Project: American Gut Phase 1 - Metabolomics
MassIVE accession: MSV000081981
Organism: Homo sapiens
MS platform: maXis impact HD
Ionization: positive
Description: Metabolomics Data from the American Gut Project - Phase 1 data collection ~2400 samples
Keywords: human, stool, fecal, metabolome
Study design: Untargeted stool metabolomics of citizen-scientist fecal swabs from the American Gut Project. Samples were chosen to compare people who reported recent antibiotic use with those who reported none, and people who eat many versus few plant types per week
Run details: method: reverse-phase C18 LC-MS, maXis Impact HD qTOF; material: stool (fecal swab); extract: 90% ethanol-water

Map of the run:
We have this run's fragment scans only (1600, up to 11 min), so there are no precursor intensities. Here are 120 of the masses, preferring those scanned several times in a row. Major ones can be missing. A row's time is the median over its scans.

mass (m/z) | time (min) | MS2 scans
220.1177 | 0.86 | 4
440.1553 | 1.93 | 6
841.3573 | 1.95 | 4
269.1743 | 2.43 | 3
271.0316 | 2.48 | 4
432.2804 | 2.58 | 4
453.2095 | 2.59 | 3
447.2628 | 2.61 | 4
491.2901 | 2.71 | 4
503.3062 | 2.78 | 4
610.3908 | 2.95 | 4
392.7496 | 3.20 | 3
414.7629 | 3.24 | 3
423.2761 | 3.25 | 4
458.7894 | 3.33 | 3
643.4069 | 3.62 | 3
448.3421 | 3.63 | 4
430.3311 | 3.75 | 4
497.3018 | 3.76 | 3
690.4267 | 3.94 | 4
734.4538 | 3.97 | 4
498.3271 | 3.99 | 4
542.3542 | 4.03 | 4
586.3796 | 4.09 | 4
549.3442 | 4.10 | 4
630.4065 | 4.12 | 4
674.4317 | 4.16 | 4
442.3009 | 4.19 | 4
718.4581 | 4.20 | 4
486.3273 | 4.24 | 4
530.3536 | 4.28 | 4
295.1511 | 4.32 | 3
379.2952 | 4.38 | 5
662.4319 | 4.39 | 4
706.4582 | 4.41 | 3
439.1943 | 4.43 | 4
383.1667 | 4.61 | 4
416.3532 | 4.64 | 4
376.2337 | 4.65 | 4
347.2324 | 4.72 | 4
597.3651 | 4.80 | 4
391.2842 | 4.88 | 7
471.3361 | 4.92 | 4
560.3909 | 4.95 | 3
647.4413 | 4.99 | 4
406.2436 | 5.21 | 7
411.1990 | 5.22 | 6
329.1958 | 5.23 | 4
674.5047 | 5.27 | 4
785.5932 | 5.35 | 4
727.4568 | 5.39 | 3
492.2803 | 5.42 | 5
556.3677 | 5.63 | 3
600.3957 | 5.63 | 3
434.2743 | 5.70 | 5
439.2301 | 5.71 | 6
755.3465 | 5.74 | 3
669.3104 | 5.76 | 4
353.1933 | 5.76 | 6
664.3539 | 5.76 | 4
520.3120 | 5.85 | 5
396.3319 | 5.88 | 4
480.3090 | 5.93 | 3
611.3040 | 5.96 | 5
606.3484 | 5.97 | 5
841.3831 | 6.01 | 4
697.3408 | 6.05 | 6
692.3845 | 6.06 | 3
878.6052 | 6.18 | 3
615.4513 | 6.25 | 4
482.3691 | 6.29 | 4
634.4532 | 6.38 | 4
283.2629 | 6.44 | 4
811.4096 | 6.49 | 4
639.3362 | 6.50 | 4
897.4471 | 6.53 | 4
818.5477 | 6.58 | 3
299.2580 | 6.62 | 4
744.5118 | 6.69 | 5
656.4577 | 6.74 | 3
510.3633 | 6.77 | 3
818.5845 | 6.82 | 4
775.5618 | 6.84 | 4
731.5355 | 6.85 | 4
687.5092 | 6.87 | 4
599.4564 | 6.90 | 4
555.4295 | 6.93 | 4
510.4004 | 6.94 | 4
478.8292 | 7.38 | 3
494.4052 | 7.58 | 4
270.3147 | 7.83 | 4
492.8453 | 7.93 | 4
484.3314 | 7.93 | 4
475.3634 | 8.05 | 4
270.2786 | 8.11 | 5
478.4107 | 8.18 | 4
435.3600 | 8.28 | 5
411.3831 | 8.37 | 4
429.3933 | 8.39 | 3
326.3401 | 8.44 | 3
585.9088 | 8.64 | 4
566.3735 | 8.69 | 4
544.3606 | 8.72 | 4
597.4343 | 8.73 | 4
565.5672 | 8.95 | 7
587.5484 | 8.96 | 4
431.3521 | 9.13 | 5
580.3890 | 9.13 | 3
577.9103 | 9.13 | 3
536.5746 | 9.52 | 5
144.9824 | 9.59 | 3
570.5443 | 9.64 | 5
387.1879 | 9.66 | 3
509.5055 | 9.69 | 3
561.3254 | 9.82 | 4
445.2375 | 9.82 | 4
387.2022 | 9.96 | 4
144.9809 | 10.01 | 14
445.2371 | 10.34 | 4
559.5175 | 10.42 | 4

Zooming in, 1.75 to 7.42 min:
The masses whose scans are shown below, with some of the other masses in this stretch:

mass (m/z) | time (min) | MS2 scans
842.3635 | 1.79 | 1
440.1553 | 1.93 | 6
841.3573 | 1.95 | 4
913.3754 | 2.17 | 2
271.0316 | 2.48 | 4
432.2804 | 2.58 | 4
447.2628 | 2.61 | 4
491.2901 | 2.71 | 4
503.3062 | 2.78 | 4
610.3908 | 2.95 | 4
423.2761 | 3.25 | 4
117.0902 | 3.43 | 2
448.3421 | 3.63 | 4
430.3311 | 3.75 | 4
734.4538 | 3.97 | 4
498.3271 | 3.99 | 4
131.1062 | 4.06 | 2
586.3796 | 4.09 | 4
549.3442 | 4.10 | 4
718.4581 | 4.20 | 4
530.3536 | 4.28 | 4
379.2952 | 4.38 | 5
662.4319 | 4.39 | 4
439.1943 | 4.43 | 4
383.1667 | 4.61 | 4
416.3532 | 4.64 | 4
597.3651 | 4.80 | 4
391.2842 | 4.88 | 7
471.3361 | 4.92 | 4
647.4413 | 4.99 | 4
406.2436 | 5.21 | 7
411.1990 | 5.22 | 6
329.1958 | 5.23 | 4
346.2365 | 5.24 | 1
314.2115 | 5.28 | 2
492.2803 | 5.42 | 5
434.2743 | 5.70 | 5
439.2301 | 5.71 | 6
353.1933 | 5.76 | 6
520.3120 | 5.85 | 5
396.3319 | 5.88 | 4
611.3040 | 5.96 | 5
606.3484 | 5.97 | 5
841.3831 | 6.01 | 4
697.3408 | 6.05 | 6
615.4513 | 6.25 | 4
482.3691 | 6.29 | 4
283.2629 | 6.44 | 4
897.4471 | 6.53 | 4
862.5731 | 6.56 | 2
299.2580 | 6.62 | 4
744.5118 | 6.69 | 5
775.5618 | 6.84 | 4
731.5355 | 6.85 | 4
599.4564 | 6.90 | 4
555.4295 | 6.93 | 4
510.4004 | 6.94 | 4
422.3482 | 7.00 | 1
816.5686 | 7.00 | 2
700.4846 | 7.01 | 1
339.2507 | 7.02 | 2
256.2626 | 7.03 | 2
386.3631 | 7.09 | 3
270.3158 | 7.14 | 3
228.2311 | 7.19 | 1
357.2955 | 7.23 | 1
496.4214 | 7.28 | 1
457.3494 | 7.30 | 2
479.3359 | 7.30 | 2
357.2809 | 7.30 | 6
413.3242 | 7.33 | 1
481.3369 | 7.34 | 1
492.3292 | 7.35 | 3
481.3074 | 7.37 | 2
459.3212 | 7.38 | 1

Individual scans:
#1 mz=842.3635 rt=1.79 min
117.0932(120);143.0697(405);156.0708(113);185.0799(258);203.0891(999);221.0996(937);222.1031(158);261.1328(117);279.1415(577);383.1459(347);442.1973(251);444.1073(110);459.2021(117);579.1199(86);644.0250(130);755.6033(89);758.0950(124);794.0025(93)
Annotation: Ion formula probably C33H61O24+. The selected precursor is its M+1 isotope peak.

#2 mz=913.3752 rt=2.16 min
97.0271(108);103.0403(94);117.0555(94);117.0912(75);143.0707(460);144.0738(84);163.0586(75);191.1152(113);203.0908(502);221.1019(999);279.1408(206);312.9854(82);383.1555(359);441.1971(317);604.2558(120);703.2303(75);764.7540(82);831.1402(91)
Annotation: By mass alone: 143.0707 C7H11O3+, 117.0912 C6H13O2+.

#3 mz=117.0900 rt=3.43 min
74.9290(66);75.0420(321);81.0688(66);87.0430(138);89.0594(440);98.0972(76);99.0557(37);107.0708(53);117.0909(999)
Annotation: Losses from the precursor: C2H4 to 89.0594, 2 H2O to 81.0688, C3H6 to 75.0420. By mass alone: 89.0594 C4H9O2+, 87.0430 C4H7O2+. Possible markers: 89.0594 (polyethylene glycol unit).

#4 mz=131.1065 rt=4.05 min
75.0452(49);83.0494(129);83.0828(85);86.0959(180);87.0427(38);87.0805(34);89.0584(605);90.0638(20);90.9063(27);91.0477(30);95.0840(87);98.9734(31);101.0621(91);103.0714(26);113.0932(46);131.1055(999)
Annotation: Losses from the precursor: C3H6 to 89.0584. By mass alone: 87.0805 C5H11O+, 86.0959 C5H12N+. Possible markers: 86.0959 (leucine or isoleucine immonium).

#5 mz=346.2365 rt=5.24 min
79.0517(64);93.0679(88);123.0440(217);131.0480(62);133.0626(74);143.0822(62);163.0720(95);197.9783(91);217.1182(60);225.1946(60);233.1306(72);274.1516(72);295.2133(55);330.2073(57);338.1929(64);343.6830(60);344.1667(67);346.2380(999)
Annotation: Assigned ions: 330.2073 C20H28NO3+, 233.1306 C18H17+, 131.0480 C9H7O+, 123.0440 C7H7O2+. Ion formula probably C21H32NO3+.

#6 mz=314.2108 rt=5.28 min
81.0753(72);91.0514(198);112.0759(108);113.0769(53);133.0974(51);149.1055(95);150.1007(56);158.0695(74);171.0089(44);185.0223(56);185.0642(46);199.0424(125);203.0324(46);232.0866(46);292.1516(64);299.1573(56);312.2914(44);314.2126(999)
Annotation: Ion formula probably C20H28NO2+.

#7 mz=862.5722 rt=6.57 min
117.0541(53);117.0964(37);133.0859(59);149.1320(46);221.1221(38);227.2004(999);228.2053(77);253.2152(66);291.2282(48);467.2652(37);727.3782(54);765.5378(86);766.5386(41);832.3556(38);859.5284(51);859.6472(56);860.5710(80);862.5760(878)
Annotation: By mass alone: 133.0859 C6H13O3+, 117.0541 C5H9O3+.

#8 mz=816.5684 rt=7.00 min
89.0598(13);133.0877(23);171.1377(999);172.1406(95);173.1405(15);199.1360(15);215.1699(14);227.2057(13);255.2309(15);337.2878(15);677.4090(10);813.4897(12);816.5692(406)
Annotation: Ion formula probably C40H82NO15+. (p = 0.54)

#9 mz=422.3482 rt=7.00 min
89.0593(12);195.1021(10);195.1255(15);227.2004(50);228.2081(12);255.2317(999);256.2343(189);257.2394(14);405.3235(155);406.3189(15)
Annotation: Ion formula C22H48NO6+; adduct and structure open. Some main peaks are unassigned, so the spectrum may be mixed.

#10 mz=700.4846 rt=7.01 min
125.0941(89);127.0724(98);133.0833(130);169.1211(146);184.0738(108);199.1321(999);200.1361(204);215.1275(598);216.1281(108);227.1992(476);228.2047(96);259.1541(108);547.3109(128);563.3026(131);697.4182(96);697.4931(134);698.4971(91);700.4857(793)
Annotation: Fragments: 227.1992 C14H27O2+, 215.1275 C11H19O4+, 199.1321 C11H19O3+. Ion formula probably C34H70NO13+. (p = 0.51)

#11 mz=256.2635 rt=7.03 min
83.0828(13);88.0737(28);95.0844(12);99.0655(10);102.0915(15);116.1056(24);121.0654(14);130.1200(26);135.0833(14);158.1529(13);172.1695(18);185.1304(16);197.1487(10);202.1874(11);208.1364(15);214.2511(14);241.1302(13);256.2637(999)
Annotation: Fragments: 172.1695 C10H22NO+, 102.0915 C5H12NO+. Ion C16H34NO+, likely [M+H]+ of C16H33NO; structure open.

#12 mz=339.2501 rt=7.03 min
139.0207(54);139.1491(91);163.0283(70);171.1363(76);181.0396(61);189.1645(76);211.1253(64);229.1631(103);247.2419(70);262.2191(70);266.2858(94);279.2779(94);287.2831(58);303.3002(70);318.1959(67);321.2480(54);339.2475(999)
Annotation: Ion formula probably C18H36NaO4+. This scan alone may not settle the call.

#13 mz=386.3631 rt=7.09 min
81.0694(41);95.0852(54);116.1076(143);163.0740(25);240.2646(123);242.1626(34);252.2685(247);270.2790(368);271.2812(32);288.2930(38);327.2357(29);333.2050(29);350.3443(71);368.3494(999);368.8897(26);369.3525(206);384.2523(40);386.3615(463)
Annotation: Assigned product ions: 368.3494 C23H46NO2+, 270.2790 C17H36NO+, 252.2685 C17H34N+, 116.1076 C6H14NO+, 95.0852 C7H11+, 81.0694 C6H9+. A weak lead: Cer 23:0;O2, C23H47NO3, [M+H]+. (p = 0.58)

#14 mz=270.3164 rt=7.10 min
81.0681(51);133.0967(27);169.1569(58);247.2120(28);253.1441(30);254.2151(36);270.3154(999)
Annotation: Ion formula C18H40N+; adduct and structure open. This scan alone may not settle the call.

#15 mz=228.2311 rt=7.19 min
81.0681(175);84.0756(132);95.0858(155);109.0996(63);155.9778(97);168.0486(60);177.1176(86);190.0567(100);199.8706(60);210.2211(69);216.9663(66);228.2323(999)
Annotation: Losses from the precursor: H2O to 210.2211. Ion formula C14H30NO+; adduct and structure open. This scan alone may not settle the call.

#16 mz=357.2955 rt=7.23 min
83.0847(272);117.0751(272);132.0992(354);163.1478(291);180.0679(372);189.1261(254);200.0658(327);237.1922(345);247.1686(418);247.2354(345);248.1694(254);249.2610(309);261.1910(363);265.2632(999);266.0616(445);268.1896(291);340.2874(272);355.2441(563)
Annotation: By mass alone: 83.0847 C6H11+.

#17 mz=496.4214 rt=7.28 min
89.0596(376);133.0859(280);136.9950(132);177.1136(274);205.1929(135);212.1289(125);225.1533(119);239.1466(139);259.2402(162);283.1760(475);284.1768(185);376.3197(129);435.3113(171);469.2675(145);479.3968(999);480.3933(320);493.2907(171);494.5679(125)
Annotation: Fragment formulas: 283.1760 C12H27O7+, 259.2402 C19H31+, 212.1289 C11H18NO3+. Ion formula probably C26H58NO7+.

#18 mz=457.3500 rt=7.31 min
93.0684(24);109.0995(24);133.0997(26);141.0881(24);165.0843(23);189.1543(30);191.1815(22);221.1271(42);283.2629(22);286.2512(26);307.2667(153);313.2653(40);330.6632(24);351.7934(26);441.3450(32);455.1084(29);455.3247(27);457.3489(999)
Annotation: Ion formula probably C26H49O6+. This scan alone may not settle the call.

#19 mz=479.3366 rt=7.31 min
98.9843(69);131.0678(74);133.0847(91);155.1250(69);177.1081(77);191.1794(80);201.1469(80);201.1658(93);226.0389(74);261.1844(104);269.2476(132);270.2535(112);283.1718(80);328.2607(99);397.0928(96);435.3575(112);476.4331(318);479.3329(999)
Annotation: Ion formula probably C28H47O6+. This scan alone may not settle the call.

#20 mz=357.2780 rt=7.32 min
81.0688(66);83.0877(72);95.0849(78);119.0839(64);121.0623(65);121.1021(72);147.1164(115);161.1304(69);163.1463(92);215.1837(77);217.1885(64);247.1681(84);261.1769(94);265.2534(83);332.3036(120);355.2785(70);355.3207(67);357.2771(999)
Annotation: Ion formula probably C24H37O2+. This scan alone may not settle the call.

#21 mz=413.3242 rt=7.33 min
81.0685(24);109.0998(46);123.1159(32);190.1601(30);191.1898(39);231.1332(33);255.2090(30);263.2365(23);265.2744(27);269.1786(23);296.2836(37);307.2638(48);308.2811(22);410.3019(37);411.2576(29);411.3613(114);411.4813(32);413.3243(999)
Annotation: Ion formula probably C24H45O5+. This scan alone may not settle the call.

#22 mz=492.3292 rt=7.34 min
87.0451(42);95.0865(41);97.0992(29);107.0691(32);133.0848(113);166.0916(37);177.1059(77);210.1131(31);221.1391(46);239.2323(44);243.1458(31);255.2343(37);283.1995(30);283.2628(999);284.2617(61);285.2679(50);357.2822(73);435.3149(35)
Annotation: Ion formula probably C28H46NO6+. This scan alone may not settle the call. (p = 0.82)

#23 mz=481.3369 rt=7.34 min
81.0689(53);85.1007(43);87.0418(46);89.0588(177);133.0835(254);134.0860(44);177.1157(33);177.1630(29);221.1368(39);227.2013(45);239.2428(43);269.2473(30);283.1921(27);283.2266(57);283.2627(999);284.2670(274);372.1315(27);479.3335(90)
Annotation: By mass alone: 89.0588 C4H9O2+, 81.0689 C6H9+. Possible markers: 89.0588 (polyethylene glycol unit).

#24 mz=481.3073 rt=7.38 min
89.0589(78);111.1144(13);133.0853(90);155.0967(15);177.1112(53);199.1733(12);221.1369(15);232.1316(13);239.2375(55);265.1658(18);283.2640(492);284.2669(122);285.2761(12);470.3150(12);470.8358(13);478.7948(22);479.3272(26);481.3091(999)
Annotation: Ion formula probably C29H46KO3+. Another ion of the same compound would help confirm this. (p = 0.56)

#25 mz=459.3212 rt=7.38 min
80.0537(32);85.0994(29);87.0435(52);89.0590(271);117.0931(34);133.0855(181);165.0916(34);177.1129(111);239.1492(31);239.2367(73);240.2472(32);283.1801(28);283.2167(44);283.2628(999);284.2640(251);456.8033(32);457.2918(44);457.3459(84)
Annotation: By mass alone: 89.0590 C4H9O2+, 87.0435 C4H7O2+. Possible markers: 89.0590 (polyethylene glycol unit).

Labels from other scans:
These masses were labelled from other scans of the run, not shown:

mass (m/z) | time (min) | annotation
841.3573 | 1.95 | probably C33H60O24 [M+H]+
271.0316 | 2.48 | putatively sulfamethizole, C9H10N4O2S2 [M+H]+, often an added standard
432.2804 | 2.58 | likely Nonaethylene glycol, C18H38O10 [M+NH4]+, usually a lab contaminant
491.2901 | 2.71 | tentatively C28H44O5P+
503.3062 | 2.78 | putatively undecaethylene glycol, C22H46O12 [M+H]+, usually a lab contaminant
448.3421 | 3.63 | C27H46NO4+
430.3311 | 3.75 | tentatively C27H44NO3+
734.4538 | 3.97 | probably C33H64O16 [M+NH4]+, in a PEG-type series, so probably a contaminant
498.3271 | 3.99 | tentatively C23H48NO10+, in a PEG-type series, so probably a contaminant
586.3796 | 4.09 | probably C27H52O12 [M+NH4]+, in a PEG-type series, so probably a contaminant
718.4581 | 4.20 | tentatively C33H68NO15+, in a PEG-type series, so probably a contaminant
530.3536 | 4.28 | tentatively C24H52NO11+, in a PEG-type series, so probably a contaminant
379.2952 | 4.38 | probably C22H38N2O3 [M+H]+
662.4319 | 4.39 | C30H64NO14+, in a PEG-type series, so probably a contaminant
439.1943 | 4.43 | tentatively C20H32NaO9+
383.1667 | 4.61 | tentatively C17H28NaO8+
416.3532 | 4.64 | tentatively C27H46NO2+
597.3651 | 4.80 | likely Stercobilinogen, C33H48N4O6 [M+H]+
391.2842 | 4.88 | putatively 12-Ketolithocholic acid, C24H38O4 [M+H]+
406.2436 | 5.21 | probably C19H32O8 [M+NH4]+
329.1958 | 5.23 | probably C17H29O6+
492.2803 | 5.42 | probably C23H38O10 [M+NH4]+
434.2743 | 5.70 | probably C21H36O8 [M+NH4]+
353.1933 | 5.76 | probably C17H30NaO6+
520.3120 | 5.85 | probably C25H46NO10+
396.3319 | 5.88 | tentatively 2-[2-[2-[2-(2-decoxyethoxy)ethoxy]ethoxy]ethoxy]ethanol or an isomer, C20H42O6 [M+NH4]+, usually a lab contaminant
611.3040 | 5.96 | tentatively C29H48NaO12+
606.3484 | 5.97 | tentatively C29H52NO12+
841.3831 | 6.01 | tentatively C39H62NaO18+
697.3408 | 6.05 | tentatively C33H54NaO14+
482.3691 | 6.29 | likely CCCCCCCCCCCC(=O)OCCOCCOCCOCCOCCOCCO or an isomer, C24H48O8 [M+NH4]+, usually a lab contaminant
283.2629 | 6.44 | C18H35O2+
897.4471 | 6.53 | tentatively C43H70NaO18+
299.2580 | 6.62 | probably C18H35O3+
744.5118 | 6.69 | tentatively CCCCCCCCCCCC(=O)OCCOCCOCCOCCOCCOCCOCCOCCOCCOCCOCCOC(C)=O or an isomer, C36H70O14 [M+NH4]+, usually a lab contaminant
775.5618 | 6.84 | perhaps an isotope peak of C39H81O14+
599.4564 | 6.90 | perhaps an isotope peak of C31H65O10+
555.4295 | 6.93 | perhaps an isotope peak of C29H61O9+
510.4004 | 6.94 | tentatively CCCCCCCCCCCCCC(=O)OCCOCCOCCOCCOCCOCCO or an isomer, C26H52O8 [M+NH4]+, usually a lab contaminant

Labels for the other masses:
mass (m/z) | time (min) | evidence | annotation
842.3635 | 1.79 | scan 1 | perhaps an isotope peak of C33H61O24+
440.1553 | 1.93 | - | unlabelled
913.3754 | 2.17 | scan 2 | unlabelled
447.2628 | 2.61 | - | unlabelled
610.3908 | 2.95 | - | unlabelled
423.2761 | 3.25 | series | likely an ethoxylated polymer, in a series 44.026 Da apart in neutral mass
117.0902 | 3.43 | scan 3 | unlabelled
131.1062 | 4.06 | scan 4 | unlabelled
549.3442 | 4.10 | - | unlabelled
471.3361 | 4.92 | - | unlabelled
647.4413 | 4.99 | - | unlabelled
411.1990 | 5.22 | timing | probably [M+Na]+ of the molecule that gives 406.2436 (C19H32O8)
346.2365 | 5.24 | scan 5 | tentatively C21H32NO3+
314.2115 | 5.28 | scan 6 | tentatively C20H28NO2+
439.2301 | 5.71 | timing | probably [M+Na]+ of the molecule that gives 434.2743 (C21H36O8)
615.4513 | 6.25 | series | likely an ethoxylated polymer, in a series 44.026 Da apart in neutral mass
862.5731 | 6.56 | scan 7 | unlabelled
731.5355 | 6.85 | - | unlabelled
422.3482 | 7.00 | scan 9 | probably C22H48NO6+ (the spectrum may be mixed)
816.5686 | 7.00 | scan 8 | tentatively C40H82NO15+
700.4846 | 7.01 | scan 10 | tentatively C34H70NO13+
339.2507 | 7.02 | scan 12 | tentatively C18H36NaO4+
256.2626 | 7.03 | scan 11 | probably C16H33NO [M+H]+
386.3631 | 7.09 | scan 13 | tentatively Cer 23:0;O2, C23H47NO3 [M+H]+
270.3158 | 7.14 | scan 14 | probably C18H40N+
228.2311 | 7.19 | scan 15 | probably C14H30NO+
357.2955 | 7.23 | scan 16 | unlabelled
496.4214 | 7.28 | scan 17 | tentatively C26H58NO7+
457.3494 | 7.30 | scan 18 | tentatively C26H49O6+
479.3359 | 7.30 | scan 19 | tentatively C28H47O6+
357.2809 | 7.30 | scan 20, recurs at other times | tentatively C24H37O2+ (perhaps background, or a peak's tail)
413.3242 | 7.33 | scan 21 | tentatively C24H45O5+
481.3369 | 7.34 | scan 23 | unlabelled
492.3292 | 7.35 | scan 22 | tentatively C28H46NO6+
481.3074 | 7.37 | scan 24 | tentatively C29H46KO3+
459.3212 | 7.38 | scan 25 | unlabelled

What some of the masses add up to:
- At 5.21 min, 2 masses probably come from one molecule, C19H32O8: 406.2436 [M+NH4]+ and 411.1990 [M+Na]+.
- At 5.70 min, 2 masses probably come from one molecule, C21H36O8: 434.2743 [M+NH4]+ and 439.2301 [M+Na]+.